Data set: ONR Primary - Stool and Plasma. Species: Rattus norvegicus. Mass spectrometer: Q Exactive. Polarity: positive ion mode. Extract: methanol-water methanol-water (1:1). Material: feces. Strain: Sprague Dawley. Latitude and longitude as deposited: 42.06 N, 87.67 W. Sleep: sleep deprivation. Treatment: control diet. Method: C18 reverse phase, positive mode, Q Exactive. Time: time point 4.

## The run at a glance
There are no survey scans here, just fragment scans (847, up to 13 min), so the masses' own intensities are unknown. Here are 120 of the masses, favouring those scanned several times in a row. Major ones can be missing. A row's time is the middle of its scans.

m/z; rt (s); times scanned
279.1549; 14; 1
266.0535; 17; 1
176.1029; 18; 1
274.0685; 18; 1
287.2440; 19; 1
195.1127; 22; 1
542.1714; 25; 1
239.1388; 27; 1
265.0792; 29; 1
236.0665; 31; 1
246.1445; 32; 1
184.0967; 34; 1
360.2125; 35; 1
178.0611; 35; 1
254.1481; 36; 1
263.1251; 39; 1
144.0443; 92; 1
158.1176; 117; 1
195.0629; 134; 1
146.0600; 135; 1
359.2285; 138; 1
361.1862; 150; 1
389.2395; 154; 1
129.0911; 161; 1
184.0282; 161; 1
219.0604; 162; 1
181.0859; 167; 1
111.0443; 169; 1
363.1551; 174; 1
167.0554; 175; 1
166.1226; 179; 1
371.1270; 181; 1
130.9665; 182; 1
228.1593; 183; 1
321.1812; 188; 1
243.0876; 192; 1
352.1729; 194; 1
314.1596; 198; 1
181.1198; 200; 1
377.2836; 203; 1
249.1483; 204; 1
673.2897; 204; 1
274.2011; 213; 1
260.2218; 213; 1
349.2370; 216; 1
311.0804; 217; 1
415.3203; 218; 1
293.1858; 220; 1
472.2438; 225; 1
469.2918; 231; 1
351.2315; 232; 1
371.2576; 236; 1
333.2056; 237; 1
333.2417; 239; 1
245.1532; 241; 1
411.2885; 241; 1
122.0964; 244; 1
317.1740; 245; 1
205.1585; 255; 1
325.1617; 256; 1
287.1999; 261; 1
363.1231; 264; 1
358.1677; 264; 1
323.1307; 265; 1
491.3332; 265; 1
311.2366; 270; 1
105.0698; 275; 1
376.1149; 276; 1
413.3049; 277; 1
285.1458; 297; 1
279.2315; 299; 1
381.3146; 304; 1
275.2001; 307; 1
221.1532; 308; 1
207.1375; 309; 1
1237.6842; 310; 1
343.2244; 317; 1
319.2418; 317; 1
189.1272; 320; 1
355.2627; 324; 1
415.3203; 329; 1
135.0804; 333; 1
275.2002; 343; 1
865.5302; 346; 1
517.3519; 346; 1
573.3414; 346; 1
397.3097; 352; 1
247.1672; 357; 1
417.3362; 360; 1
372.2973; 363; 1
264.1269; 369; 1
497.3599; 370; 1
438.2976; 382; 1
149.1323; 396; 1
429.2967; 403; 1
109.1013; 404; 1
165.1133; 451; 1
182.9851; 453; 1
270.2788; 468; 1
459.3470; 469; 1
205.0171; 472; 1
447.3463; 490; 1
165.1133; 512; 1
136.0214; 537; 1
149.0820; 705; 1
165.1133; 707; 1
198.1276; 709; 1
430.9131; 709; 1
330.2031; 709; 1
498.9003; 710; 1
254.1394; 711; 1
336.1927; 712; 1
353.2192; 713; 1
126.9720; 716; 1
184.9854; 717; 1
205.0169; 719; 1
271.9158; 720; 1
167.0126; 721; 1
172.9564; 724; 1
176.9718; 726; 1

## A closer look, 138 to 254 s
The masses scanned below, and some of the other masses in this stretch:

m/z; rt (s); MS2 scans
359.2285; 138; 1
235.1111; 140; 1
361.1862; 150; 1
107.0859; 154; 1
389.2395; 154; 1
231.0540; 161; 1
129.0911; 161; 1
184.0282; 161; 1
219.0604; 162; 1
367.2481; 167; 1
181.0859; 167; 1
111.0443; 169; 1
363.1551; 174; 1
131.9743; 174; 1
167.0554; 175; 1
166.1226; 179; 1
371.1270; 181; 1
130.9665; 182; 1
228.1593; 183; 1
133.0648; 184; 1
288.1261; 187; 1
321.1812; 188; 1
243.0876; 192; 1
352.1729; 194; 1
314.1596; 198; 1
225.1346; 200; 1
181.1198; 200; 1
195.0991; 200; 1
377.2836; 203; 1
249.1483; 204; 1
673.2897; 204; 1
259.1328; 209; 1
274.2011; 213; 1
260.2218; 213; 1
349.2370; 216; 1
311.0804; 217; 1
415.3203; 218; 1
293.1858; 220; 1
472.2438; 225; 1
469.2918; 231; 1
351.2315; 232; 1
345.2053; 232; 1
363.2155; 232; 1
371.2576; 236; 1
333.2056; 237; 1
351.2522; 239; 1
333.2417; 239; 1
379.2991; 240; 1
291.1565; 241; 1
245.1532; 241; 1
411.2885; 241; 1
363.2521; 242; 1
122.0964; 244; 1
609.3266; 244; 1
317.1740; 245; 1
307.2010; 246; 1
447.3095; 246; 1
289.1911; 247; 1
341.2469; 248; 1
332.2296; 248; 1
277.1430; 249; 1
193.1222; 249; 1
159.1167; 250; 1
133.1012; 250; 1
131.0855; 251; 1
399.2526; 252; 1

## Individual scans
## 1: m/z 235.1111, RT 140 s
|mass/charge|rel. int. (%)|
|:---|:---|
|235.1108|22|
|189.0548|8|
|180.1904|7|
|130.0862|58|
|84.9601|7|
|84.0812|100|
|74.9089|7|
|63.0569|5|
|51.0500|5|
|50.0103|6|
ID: Tentative composition C9H19N2O3S+.
Peak assignments:
- 235.1108 C9H19N2O3S+ precursor
- 130.0862 C6H12NO2+
- 84.0812 C5H10N+
Chance of each structure for C9H18N2O3S [M+H]+:
- 0.12 2-amino-6-(3-sulfanylpropanoylamino)hexanoic acid, NC(CCCCNC(=O)CCS)C(=O)O
- 0.08 6-amino-2-(3-sulfanylpropanoylamino)hexanoic acid, NCCCCC(NC(=O)CCS)C(=O)O
- 0.80 none of these

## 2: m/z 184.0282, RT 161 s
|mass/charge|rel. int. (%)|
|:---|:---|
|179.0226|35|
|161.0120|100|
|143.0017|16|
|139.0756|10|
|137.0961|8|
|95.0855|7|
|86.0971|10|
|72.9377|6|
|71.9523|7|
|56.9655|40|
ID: No confident match or formula.

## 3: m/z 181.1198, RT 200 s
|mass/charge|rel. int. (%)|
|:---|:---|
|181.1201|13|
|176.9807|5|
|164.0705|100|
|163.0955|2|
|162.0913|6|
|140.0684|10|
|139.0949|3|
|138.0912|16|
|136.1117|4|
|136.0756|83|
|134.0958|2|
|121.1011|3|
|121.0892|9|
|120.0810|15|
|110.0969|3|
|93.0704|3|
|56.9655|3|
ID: Low-mass fragments fit 138.0912 C8H12NO+, 136.0756 C8H10NO+, 120.0810 C8H10N+.

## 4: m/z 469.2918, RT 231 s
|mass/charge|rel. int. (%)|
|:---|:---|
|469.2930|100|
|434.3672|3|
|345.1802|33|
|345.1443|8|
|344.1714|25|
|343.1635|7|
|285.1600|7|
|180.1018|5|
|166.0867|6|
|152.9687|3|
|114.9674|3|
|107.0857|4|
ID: Ion formula C27H42NaO5+; adduct and structure open. This ion alone may not settle the call.

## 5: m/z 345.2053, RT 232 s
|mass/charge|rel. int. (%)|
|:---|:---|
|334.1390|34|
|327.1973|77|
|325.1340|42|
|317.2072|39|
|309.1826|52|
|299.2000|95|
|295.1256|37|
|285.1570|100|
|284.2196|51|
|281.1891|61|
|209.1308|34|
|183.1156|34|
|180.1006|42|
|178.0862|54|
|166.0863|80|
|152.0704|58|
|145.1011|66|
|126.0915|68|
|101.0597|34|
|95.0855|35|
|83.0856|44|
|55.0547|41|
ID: Ion formula C21H29O4+; adduct and structure open. This scan alone may not settle the call.

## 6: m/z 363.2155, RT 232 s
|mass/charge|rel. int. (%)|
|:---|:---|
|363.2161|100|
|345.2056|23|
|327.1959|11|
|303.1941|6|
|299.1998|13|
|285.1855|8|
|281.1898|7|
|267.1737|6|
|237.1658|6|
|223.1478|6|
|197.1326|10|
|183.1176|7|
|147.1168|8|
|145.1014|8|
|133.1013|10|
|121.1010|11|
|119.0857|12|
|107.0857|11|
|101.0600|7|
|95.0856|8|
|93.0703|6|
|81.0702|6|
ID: Tentative composition C21H31O5+. This ion alone may not settle the call.
Peak assignments:
- 363.2161 C21H31O5+ precursor
- 345.2056 C21H29O4+ (H2O lost)
- 327.1959 C21H27O3+ (2 H2O lost)
- 285.1855 C19H25O2+ (C2H6O3 lost)
- 281.1898 C20H25O+
- 267.1737 C19H23O+
- 197.1326 C15H17+
- 183.1176 C14H15+
- 147.1168 C11H15+
- 145.1014 C11H13+
- 133.1013 C10H13+
- 121.1010 C9H13+
- 119.0857 C9H11+
- 107.0857 C8H11+
- 101.0600 C5H9O2+
- 95.0856 C7H11+
- 93.0703 C7H9+
- 81.0702 C6H9+

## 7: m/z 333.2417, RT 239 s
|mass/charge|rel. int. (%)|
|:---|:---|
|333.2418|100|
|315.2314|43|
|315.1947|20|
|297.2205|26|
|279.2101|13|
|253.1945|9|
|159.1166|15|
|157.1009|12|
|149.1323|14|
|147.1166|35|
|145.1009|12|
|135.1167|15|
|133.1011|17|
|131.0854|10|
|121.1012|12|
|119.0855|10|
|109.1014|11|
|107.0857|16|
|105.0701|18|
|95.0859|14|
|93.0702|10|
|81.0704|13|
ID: Ion C21H33O3+, likely [M+H]+ of C21H32O3; structure open. Class: Steroids and steroid derivatives.
Peak assignments:
- 333.2418 C21H33O3+ precursor
- 315.2314 C21H31O2+ (H2O lost)
- 279.2101 C21H27+ (3 H2O lost)
- 253.1945 C19H25+
- 159.1166 C12H15+
- 157.1009 C12H13+
- 149.1323 C11H17+
- 147.1166 C11H15+
- 145.1009 C11H13+
- 135.1167 C10H15+
- 133.1011 C10H13+
- 131.0854 C10H11+
- 121.1012 C9H13+
- 119.0855 C9H11+
- 109.1014 C8H13+
- 107.0857 C8H11+
- 105.0701 C8H9+
- 95.0859 C7H11+
- 93.0702 C7H9+
- 81.0704 C6H9+

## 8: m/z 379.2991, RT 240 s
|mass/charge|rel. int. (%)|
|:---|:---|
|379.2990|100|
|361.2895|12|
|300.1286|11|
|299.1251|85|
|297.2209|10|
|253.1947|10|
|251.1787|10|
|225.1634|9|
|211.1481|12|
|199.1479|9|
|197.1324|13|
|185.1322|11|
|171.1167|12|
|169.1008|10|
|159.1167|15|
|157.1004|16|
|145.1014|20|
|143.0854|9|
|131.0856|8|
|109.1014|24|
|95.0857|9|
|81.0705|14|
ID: Ion formula C27H39O+; adduct and structure open. Class: Steroids and steroid derivatives.
Peak assignments:
- 379.2990 C27H39O+ precursor
- 361.2895 C27H37+ (H2O lost)
- 297.2209 C21H29O+ (C6H10 lost)
- 253.1947 C19H25+
- 251.1787 C19H23+
- 225.1634 C17H21+
- 211.1481 C16H19+
- 199.1479 C15H19+
- 197.1324 C15H17+
- 185.1322 C14H17+
- 171.1167 C13H15+
- 169.1008 C13H13+
- 159.1167 C12H15+
- 157.1004 C12H13+
- 145.1014 C11H13+
- 143.0854 C11H11+
- 131.0856 C10H11+
- 109.1014 C8H13+
- 95.0857 C7H11+
- 81.0705 C6H9+

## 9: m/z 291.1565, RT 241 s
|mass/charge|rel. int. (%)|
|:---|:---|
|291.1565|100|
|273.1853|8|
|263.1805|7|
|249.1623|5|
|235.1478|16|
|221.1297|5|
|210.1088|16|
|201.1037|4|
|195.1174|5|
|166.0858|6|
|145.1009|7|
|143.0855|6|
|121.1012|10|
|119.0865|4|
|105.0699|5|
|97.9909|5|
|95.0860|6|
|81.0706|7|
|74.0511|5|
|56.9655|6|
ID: Tentative composition C15H24NaO4+. This scan alone may not settle the call.

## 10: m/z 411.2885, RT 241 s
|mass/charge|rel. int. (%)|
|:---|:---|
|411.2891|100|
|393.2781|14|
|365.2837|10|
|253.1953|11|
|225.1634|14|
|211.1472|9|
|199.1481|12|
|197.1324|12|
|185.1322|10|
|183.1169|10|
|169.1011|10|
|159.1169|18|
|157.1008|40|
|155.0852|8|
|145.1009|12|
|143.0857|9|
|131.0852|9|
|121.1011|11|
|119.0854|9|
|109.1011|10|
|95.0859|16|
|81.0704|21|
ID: Ion C27H39O3+, likely [M+H-2H2O]+ of C27H42O5; structure open. Class: Steroids and steroid derivatives.
Peak assignments:
- 411.2891 C27H39O3+ precursor
- 393.2781 C27H37O2+ (H2O lost)
- 365.2837 C26H37O+ (CH2O2 lost)
- 253.1953 C19H25+
- 225.1634 C17H21+
- 199.1481 C15H19+
- 197.1324 C15H17+
- 185.1322 C14H17+
- 183.1169 C14H15+
- 169.1011 C13H13+
- 159.1169 C12H15+
- 157.1008 C12H13+
- 155.0852 C12H11+
- 145.1009 C11H13+
- 143.0857 C11H11+
- 131.0852 C10H11+
- 121.1011 C9H13+
- 119.0854 C9H11+
- 109.1011 C8H13+
- 95.0859 C7H11+
- 81.0704 C6H9+

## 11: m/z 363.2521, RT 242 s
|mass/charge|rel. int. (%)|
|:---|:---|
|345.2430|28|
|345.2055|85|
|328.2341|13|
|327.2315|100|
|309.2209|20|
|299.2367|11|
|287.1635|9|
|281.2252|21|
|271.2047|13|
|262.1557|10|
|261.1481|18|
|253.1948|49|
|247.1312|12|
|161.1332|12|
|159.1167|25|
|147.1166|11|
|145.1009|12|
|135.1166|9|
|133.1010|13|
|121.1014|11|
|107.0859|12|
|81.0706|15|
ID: Ion C22H35O4+, likely [M+H]+ of C22H34O4; structure open. Class: Steroids and steroid derivatives.
Peak assignments:
- 345.2430 C22H33O3+ (H2O lost)
- 327.2315 C22H31O2+ (2 H2O lost)
- 309.2209 C22H29O+ (3 H2O lost)
- 299.2367 C21H31O+ (CH2O2 + H2O lost)
- 262.1557 C16H22O3+•
- 261.1481 C16H21O3+
- 253.1948 C19H25+
- 161.1332 C12H17+
- 159.1167 C12H15+
- 147.1166 C11H15+
- 145.1009 C11H13+
- 135.1166 C10H15+
- 133.1010 C10H13+
- 121.1014 C9H13+
- 107.0859 C8H11+
- 81.0706 C6H9+

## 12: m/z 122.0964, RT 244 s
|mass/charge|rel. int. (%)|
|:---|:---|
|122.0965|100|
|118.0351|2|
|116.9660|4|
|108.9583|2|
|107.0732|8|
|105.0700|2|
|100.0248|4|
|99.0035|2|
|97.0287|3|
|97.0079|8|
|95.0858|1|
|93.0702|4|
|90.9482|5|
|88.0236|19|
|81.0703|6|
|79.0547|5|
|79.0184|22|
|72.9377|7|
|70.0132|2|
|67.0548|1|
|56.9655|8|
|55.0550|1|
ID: Ion C8H12N+, likely [M+H]+ of C8H11N; structure open.

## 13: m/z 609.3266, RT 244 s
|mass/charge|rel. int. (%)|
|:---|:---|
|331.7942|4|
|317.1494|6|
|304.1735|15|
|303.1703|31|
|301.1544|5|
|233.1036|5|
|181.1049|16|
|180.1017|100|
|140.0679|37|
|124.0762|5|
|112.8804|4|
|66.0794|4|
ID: Ion C33H45N4O7+, likely [M+H]+ of C33H44N4O7; structure open. Class: Tetrapyrroles and derivatives.
Peak assignments:
- 317.1494 C17H21N2O4+
- 303.1703 C17H23N2O3+
- 301.1544 C17H21N2O3+
- 233.1036 C11H13N4O2+
- 180.1017 C10H14NO2+
- 124.0762 C7H10NO+

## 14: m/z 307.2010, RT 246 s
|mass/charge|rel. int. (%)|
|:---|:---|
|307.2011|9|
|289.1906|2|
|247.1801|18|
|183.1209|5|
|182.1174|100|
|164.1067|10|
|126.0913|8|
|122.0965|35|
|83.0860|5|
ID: Tentative composition C17H27N2O3+.
Peak assignments:
- 307.2011 C17H27N2O3+ precursor
- 247.1801 C15H23N2O+ (C2H4O2 lost)
- 182.1174 C10H16NO2+
- 164.1067 C10H14NO+
- 126.0913 C7H12NO+
- 122.0965 C8H12N+
- 83.0860 C6H11+

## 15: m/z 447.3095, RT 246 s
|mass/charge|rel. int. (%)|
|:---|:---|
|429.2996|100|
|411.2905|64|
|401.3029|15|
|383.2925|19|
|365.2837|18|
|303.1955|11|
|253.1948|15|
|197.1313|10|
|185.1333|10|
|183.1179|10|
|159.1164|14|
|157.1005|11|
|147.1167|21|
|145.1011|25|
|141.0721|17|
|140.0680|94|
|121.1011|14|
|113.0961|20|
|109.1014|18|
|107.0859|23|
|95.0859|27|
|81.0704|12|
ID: Comes out with scan 10, and together they fit one molecule, C27H42O5, as [M+H-2H2O]+ there and [M+H]+ here. The ion is then C27H43O5+.
Peak assignments:
- 429.2996 C27H41O4+ (H2O lost)
- 411.2905 C27H39O3+ (2 H2O lost)
- 365.2837 C26H37O+
- 303.1955 C19H27O3+
- 253.1948 C19H25+
- 185.1333 C14H17+
- 183.1179 C14H15+
- 159.1164 C12H15+
- 157.1005 C12H13+
- 147.1167 C11H15+
- 145.1011 C11H13+
- 121.1011 C9H13+
- 113.0961 C7H13O+
- 109.1014 C8H13+
- 107.0859 C8H11+
- 95.0859 C7H11+
- 81.0704 C6H9+

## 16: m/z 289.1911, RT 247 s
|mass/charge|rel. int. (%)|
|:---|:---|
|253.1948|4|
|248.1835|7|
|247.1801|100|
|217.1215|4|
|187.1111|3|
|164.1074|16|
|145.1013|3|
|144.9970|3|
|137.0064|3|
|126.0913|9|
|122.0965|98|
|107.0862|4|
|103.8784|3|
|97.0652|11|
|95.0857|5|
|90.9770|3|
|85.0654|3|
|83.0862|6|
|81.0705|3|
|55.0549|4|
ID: Ion formula C17H25N2O2+; adduct and structure open.
Peak assignments:
- 247.1801 C15H23N2O+ (C2H2O lost)
- 217.1215 C14H17O2+ (C3H8N2 lost)
- 164.1074 C10H14NO+
- 126.0913 C7H12NO+
- 122.0965 C8H12N+
- 97.0652 C6H9O+
- 95.0857 C7H11+
- 83.0862 C6H11+

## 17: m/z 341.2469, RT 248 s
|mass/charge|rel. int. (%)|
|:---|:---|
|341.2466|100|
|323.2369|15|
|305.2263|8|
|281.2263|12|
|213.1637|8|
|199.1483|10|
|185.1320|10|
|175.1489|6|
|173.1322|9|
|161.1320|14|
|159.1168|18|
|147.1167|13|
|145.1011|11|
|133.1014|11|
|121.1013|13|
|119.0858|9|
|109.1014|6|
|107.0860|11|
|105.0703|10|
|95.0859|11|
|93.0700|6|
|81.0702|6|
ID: Ion formula C23H33O2+; adduct and structure open. Class: Steroids and steroid derivatives.
Peak assignments:
- 341.2466 C23H33O2+ precursor
- 323.2369 C23H31O+ (H2O lost)
- 305.2263 C23H29+ (2 H2O lost)
- 281.2263 C21H29+ (C2H4O2 lost)
- 213.1637 C16H21+
- 199.1483 C15H19+
- 185.1320 C14H17+
- 175.1489 C13H19+
- 173.1322 C13H17+
- 161.1320 C12H17+
- 159.1168 C12H15+
- 147.1167 C11H15+
- 145.1011 C11H13+
- 133.1014 C10H13+
- 121.1013 C9H13+
- 119.0858 C9H11+
- 109.1014 C8H13+
- 107.0860 C8H11+
- 105.0703 C8H9+
- 95.0859 C7H11+
- 93.0700 C7H9+
- 81.0702 C6H9+
Chance of each structure for C23H36O4 [M+H-2H2O]+:
- 0.12 CC(CC(=O)O)C1C=CC2C3C(O)CC4CC(O)CCC4(C)C3CCC12C (in silico)
- 0.88 none of these

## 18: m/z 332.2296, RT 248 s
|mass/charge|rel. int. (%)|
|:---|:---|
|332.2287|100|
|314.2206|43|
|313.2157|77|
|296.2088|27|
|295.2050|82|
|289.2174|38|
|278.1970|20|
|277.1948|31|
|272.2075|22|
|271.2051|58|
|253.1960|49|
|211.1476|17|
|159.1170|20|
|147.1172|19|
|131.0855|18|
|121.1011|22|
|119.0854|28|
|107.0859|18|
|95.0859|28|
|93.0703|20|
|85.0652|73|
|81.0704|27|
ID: Ion formula C21H31O3+; adduct and structure open. Class: Steroids and steroid derivatives. What was isolated is the M+1 isotope of that ion.

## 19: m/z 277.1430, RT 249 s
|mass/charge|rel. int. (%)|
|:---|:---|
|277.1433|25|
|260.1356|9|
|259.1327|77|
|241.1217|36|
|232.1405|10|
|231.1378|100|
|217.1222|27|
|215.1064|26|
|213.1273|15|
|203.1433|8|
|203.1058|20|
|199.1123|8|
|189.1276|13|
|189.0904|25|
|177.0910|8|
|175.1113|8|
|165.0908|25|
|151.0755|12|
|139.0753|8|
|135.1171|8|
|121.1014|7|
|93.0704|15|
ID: Ion C16H21O4+, likely [M+H]+ of C16H20O4; structure open.
Peak assignments:
- 277.1433 C16H21O4+ precursor
- 259.1327 C16H19O3+ (H2O lost)
- 241.1217 C16H17O2+ (2 H2O lost)
- 231.1378 C15H19O2+ (CH2O2 lost)
- 217.1222 C14H17O2+ (C2H4O2 lost)
- 215.1064 C14H15O2+ (C2H6O2 lost)
- 213.1273 C15H17O+ (CH2O2 + H2O lost)
- 203.1433 C14H19O+ (C2H2O3 lost)
- 203.1058 C13H15O2+ (C3H6O2 lost)
- 199.1123 C14H15O+ (C2H6O3 lost)
- 189.1276 C13H17O+ (C3H4O3 lost)
- 189.0904 C12H13O2+ (C4H8O2 lost)
- 177.0910 C11H13O2+
- 175.1113 C12H15O+
- 165.0908 C10H13O2+
- 151.0755 C9H11O2+
- 139.0753 C8H11O2+
- 135.1171 C10H15+
- 121.1014 C9H13+
- 93.0704 C7H9+
Chance of each structure:
- 0.21 CC1=C(C)C(=O)C(CCC2(C)CCC(=O)O2)=C(C)C1=O as [M+H]+
- 0.16 CC(=CCC1=C(C)C(=O)C(C)=C(C)C1=O)CCC(=O)O as [M+H]+
- 0.07 Tocopheronic acid, CC1=C(C)C(=O)C(CCC(C)(O)CCC(=O)O)=C(C)C1=O as [M+H-H2O]+
- 0.56 none of these

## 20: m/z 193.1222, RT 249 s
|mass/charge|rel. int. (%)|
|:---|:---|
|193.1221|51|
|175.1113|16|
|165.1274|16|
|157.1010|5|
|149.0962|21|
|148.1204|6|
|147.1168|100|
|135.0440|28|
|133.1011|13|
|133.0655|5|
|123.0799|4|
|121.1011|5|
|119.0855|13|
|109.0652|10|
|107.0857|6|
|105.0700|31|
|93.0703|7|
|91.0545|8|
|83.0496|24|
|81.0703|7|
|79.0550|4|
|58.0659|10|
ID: Ion C12H17O2+, likely [M+H]+ of C12H16O2; structure open.
Peak assignments:
- 193.1221 C12H17O2+ precursor
- 175.1113 C12H15O+ (H2O lost)
- 165.1274 C11H17O+ (CO lost)
- 157.1010 C12H13+ (2 H2O lost)
- 149.0962 C10H13O+ (C2H4O lost)
- 147.1168 C11H15+ (CH2O2 lost)
- 135.0440 C8H7O2+ (C4H10 lost)
- 133.1011 C10H13+ (C2H4O2 lost)
- 133.0655 C9H9O+ (C3H8O lost)
- 121.1011 C9H13+ (C3H4O2 lost)
- 119.0855 C9H11+ (C3H6O2 lost)
- 109.0652 C7H9O+ (C5H8O lost)
- 107.0857 C8H11+ (C4H6O2 lost)
- 105.0700 C8H9+ (C4H8O2 lost)
- 93.0703 C7H9+
- 91.0545 C7H7+
- 83.0496 C5H7O+
- 81.0703 C6H9+
Chance of each structure for C12H16O2 [M+H]+:
- 0.37 Senkyunolide A, CCCCC1OC(=O)C2=C1CCC=C2
- 0.08 5-methyl-2-oxatricyclo[6.3.1.04,12]dodec-7-en-3-one, CC1CC=C2CCCC3OC(=O)C1C23
- 0.03 CCC1(C)C2OC(=O)C3C=CCCC321
- 0.52 none of these

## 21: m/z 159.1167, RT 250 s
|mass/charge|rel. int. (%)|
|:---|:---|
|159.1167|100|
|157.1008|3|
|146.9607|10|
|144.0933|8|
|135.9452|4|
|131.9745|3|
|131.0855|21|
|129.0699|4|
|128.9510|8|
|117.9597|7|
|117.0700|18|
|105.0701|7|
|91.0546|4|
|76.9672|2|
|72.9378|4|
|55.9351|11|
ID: Ion formula C12H15+; adduct and structure open.
Peak assignments:
- 159.1167 C12H15+ precursor
- 144.0933 C11H12+•
- 131.0855 C10H11+ (C2H4 lost)
- 129.0699 C10H9+ (C2H6 lost)
- 117.0700 C9H9+ (C3H6 lost)
- 105.0701 C8H9+ (C4H6 lost)
- 91.0546 C7H7+ (C5H8 lost)
Chance of each structure for C12H16O [M+H-H2O]+:
- 0.09 4,6-dimethyl-1,2,3,4-tetrahydronaphthalen-1-ol, Cc1ccc2c(c1)C(C)CCC2O
- 0.09 1,6-dimethyl-3,4-dihydro-2H-naphthalen-1-ol, Cc1ccc2c(c1)CCCC2(C)O
- 0.05 4,5-dimethyl-1,2,3,4-tetrahydronaphthalen-1-ol, Cc1cccc2c1C(C)CCC2O
- 0.03 2,2,5-trimethyl-1,3-dihydroinden-1-ol, Cc1ccc2c(c1)CC(C)(C)C2O
- 0.74 none of these

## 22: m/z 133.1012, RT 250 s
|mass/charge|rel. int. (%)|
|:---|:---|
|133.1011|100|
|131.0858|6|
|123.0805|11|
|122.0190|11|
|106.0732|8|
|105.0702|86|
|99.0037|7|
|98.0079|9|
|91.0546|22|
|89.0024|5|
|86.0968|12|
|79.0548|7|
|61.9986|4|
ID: Precursor loses C2H4 to 105.0702, C3H6 to 91.0546. Low-mass fragments fit 131.0858 C10H11+, 105.0702 C8H9+, 91.0546 C7H7+.

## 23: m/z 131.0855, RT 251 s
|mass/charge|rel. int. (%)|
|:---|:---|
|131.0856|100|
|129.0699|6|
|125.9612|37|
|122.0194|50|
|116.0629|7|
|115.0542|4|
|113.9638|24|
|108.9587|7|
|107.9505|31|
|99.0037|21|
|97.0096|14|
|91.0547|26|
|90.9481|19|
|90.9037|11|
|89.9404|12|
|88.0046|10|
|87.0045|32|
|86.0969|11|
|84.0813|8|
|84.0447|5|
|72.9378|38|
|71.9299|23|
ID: Low-mass fragments fit 129.0699 C10H9+, 115.0542 C9H7+, 91.0547 C7H7+.

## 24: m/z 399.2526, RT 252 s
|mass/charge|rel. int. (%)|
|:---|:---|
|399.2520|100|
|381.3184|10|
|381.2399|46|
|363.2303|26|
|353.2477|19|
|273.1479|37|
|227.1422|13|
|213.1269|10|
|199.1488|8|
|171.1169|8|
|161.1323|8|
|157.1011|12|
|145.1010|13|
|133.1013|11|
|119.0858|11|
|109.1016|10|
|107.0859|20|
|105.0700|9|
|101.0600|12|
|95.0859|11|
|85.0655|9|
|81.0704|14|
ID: Ion formula C25H35O4+; adduct and structure open.
Peak assignments:
- 399.2520 C25H35O4+ precursor
- 353.2477 C24H33O2+ (CH2O2 lost)
- 273.1479 C17H21O3+
- 213.1269 C15H17O+
- 199.1488 C15H19+
- 171.1169 C13H15+
- 161.1323 C12H17+
- 157.1011 C12H13+
- 145.1010 C11H13+
- 133.1013 C10H13+
- 119.0858 C9H11+
- 109.1016 C8H13+
- 107.0859 C8H11+
- 105.0700 C8H9+
- 101.0600 C5H9O2+
- 95.0859 C7H11+
- 85.0655 C5H9O+
- 81.0704 C6H9+

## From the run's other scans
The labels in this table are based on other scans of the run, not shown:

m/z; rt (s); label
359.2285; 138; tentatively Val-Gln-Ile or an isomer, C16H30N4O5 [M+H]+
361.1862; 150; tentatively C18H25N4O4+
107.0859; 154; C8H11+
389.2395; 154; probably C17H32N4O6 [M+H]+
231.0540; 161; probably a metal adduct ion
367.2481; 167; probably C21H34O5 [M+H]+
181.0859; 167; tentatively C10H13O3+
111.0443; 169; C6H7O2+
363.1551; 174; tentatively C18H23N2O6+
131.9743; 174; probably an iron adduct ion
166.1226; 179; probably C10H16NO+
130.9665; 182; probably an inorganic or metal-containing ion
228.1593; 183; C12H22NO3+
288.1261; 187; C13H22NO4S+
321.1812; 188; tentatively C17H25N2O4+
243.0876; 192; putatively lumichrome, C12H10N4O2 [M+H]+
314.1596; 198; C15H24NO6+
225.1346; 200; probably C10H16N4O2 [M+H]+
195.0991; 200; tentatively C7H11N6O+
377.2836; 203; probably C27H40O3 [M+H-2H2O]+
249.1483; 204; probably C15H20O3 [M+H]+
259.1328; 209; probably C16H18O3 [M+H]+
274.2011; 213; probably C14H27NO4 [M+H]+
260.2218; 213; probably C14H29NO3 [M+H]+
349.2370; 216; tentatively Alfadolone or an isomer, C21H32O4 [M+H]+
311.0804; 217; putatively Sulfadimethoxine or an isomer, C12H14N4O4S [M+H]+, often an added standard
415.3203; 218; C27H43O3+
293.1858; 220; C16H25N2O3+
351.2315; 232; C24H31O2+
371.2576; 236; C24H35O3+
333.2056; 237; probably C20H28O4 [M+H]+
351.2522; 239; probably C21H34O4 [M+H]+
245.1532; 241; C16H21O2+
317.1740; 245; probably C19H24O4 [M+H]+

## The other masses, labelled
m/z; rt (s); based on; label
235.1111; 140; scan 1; tentatively C9H19N2O3S+
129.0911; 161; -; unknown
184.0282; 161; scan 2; unknown
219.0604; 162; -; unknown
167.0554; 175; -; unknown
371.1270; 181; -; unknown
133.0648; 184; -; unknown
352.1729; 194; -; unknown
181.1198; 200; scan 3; unknown
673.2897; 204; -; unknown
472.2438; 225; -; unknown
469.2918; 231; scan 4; probably C27H42NaO5+
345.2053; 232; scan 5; probably C21H29O4+
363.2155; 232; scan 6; tentatively C21H31O5+
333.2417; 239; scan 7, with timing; probably [M+H-H2O]+ of the molecule that gives 351.2522 (C21H34O4)
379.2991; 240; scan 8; C27H39O+
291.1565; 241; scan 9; tentatively C15H24NaO4+
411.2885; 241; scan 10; probably C27H42O5 [M+H-2H2O]+
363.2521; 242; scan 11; probably C22H34O4 [M+H]+
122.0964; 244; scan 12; probably C8H11N [M+H]+
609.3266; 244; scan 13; probably C33H44N4O7 [M+H]+
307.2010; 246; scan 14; tentatively C17H27N2O3+
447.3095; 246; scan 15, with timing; probably [M+H]+ of the molecule that gives 411.2885 (C27H42O5)
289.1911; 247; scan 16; C17H25N2O2+
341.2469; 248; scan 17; C23H33O2+
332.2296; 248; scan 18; perhaps an isotope peak of C21H31O3+
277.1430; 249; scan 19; probably C16H20O4 [M+H]+
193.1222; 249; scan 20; probably C12H16O2 [M+H]+
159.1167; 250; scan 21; C12H15+
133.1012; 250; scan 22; unknown
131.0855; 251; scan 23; unknown
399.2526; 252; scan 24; C25H35O4+

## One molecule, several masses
- At 239 s, 2 masses probably come from one molecule, C21H34O4: 351.2522 [M+H]+ and 333.2417 [M+H-H2O]+.
- At 241 s, 2 masses probably come from one molecule, C27H42O5: 411.2885 [M+H-2H2O]+ and 447.3095 [M+H]+.